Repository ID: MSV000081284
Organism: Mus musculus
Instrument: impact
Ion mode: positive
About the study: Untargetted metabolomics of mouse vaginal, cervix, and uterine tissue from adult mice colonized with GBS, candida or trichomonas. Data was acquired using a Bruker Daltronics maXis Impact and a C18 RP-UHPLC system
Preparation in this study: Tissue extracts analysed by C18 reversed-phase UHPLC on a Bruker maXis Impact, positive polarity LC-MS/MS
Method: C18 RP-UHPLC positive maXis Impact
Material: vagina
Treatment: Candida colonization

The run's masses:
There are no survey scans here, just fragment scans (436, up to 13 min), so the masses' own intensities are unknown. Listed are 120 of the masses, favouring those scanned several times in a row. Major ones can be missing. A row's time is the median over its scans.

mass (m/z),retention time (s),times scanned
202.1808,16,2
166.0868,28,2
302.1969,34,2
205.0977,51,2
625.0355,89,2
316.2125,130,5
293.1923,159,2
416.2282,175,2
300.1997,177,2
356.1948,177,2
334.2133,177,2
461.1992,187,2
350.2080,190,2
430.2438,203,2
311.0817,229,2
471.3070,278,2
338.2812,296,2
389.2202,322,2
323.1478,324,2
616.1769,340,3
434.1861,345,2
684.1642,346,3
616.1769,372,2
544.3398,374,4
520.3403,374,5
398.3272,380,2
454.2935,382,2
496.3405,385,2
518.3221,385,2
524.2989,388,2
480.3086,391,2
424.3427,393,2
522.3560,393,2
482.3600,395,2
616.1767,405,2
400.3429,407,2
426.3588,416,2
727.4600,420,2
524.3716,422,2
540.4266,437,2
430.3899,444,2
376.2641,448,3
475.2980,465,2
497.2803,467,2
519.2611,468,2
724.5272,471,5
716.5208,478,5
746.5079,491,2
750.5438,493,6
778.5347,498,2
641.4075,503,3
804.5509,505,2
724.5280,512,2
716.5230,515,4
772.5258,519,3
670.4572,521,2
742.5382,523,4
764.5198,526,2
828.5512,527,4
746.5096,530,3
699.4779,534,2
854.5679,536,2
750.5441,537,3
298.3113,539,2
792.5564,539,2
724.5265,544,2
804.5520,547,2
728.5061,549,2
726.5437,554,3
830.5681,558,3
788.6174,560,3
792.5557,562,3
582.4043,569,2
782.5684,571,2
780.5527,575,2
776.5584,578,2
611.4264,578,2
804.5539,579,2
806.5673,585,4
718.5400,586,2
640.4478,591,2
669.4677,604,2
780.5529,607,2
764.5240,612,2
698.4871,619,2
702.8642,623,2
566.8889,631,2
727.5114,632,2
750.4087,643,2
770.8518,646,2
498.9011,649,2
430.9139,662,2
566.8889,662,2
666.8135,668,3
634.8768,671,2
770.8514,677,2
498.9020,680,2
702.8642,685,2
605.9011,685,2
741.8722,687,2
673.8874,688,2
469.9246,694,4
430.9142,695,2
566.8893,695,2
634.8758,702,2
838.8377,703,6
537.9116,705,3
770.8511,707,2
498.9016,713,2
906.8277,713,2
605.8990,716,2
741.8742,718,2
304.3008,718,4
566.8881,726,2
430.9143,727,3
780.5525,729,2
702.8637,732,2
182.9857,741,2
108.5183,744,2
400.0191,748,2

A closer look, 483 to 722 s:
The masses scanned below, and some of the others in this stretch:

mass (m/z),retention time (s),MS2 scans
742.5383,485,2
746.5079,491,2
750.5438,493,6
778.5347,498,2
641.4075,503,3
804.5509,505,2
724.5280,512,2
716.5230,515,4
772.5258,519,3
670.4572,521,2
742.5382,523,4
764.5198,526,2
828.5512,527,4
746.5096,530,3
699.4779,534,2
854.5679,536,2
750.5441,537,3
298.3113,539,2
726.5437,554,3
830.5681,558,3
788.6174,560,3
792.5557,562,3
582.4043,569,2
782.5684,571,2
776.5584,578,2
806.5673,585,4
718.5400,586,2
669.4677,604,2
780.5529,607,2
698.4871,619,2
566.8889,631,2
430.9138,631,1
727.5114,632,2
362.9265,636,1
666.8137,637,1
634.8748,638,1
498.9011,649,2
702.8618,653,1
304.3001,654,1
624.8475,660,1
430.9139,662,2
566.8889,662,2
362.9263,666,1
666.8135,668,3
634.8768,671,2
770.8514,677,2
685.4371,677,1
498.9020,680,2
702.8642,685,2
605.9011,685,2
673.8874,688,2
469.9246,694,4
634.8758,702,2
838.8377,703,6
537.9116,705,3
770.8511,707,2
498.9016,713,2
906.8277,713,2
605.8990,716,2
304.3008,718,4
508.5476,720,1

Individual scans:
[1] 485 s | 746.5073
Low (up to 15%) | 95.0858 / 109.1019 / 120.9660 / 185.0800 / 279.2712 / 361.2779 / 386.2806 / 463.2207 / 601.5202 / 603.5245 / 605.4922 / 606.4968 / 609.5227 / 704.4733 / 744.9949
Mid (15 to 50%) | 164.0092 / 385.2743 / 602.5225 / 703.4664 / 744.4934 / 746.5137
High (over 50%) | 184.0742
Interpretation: Ion formula probably C41H74NNaO7P+. Estimated probability 0.59.
Peaks: 746.5137 precursor; 609.5227 C39H70NaO3+; 605.4922 C39H66NaO3+; 164.0092 C2H8NNaO4P+; 109.1019 C8H13+; 95.0858 C7H11+

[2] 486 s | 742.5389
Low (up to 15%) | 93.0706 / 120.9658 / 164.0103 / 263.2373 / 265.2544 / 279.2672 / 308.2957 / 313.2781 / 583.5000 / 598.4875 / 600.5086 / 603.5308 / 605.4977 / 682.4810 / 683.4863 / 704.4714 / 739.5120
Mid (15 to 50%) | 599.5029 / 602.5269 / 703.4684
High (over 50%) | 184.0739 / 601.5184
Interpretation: The ion is C41H77NO8P+.

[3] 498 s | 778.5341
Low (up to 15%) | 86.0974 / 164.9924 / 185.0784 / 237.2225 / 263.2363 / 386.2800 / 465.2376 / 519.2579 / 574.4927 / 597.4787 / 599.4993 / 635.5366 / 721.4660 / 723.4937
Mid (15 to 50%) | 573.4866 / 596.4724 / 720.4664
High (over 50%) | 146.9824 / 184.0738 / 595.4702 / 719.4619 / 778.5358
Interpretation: Ion formula probably C42H78NNaO8P+. Estimated probability 0.87. Likely class: Glycerophospholipids.
Peaks: 778.5358 precursor; 573.4866 C35H66NaO4+; 164.9924 C2H7NaO5P+; 146.9824 C2H5NaO4P+; 86.0974 C5H12N+

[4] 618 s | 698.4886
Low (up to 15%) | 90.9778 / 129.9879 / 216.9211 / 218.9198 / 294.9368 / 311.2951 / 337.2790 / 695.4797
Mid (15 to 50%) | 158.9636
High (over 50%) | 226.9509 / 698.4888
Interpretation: Ranked ion formulas (unconfirmed): C35H74NO8P2+ 0.13. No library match.

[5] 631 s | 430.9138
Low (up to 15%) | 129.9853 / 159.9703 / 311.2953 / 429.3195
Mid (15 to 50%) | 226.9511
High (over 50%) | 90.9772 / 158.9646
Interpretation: Reads as salt cluster ion. Estimated probability 0.84.

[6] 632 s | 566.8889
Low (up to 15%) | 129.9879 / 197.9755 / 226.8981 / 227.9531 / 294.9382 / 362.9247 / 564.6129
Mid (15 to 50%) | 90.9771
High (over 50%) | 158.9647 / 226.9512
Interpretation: Reads as salt cluster ion. Estimated probability 0.80.

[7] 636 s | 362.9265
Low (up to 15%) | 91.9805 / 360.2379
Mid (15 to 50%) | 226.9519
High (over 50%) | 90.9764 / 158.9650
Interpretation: Reads as salt cluster ion. Estimated probability 0.80.

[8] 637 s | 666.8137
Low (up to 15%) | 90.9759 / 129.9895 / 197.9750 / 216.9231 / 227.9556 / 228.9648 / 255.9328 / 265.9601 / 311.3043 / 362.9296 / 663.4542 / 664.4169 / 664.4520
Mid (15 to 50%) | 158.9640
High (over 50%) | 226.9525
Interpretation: Reads as inorganic or metal-containing ion. Estimated probability 0.80.

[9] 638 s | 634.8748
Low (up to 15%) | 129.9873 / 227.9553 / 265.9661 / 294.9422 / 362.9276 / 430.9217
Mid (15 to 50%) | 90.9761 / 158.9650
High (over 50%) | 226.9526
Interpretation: Reads as salt cluster ion. Estimated probability 0.80.

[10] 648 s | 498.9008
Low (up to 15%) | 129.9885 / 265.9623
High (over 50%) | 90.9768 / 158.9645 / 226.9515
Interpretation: Reads as salt cluster ion. Estimated probability 0.96.

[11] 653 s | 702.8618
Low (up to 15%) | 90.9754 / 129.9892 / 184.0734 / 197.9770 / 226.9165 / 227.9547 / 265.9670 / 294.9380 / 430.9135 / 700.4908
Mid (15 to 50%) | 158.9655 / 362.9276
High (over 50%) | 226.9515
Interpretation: Reads as salt cluster ion. A better scan would help confirm this. Estimated probability 0.72.

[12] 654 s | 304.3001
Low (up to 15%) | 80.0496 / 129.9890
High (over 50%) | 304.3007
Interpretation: Cetylpyridinium, CCCCCCCCCCCCCCCC[n+]1ccccc1 or a close isomer (C21H38N, [M]+). Estimated probability 0.91. Likely class: Pyridines and derivatives.
Peaks: 304.3007 precursor; 80.0496 C5H6N+

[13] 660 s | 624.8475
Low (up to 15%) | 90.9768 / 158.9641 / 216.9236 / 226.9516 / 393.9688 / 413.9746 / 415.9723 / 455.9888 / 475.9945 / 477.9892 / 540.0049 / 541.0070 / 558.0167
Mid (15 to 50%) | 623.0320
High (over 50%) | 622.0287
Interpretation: Reads as inorganic or metal-containing ion. A better scan would help confirm this. Estimated probability 0.78.

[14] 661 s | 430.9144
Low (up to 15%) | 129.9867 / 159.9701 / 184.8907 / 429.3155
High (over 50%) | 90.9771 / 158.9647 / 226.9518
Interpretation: Reads as salt cluster ion. Estimated probability 0.84.

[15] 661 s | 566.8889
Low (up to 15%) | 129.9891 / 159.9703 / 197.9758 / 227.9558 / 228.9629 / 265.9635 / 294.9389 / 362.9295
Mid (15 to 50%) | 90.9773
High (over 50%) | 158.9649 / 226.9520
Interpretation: Reads as salt cluster ion. Estimated probability 0.80.

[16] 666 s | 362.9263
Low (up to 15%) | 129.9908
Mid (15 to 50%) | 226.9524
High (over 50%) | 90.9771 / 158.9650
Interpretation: Reads as salt cluster ion. Estimated probability 0.80.

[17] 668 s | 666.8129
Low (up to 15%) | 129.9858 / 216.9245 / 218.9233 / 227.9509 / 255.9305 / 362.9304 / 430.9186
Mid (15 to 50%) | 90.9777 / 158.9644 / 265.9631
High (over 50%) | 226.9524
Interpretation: Reads as inorganic or metal-containing ion. Estimated probability 0.80.

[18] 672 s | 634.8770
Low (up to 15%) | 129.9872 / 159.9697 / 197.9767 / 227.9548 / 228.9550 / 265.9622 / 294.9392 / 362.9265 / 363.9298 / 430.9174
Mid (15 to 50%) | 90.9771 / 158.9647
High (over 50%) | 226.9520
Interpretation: Reads as salt cluster ion. Estimated probability 0.80.

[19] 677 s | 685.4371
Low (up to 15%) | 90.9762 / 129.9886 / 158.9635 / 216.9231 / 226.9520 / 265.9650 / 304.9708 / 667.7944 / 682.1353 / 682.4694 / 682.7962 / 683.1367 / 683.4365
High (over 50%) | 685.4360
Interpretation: The ion is C42H63NaO4P+. Another ion of the same compound would help confirm this.

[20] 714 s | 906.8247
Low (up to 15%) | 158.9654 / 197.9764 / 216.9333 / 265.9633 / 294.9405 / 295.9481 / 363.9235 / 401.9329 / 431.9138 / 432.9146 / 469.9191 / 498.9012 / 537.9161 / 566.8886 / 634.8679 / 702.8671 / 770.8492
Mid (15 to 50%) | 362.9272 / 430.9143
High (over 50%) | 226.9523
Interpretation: Reads as salt cluster ion. Estimated probability 0.90.

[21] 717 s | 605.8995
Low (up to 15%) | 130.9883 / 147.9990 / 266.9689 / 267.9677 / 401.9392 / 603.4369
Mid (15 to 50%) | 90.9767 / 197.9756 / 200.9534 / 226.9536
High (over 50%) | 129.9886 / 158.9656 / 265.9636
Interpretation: Reads as inorganic or metal-containing ion. Estimated probability 0.80.

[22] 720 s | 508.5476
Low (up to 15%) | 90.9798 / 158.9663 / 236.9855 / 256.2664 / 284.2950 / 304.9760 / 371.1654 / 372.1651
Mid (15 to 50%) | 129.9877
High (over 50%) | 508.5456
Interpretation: Reads as inorganic or metal-containing ion. Estimated probability 0.80.

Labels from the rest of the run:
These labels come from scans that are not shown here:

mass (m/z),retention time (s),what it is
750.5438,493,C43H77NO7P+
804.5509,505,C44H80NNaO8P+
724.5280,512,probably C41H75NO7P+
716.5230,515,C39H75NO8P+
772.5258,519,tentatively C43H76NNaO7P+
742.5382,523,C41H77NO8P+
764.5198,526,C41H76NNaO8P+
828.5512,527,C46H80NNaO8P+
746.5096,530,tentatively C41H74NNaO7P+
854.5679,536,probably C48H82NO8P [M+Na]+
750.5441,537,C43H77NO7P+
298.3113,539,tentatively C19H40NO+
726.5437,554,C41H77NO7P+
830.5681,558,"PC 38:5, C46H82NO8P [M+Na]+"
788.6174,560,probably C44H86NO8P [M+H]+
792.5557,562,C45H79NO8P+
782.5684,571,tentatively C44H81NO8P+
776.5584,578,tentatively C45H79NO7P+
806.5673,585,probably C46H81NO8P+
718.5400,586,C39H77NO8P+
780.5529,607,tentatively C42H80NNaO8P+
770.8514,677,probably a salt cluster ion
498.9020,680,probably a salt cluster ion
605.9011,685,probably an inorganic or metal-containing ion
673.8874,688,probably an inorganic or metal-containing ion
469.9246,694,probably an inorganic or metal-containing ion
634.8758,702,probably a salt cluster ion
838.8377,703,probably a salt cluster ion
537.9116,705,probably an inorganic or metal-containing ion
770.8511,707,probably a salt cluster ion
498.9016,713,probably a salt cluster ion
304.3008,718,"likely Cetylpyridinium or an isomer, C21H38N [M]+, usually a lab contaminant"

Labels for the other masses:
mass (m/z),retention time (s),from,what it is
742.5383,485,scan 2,probably C41H77NO8P+
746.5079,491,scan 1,tentatively C41H74NNaO7P+
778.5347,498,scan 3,tentatively C42H78NNaO8P+
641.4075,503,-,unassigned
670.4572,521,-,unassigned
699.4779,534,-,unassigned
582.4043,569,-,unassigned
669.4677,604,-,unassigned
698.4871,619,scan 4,unassigned
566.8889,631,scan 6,probably a salt cluster ion
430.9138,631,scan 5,probably a salt cluster ion
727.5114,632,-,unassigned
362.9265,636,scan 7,probably a salt cluster ion
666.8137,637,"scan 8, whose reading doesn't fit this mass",unassigned
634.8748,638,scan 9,probably a salt cluster ion
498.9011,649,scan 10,probably a salt cluster ion
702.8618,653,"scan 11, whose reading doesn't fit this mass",unassigned
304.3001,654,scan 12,"Cetylpyridinium or an isomer, C21H38N [M]+, usually a lab contaminant"
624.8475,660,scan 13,probably an inorganic or metal-containing ion
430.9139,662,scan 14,probably a salt cluster ion
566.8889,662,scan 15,probably a salt cluster ion
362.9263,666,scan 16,probably a salt cluster ion
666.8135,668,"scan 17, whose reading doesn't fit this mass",unassigned
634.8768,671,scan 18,probably a salt cluster ion
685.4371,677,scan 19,probably C42H63NaO4P+
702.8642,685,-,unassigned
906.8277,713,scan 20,probably a salt cluster ion
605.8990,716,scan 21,probably an inorganic or metal-containing ion
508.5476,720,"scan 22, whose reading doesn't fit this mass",unassigned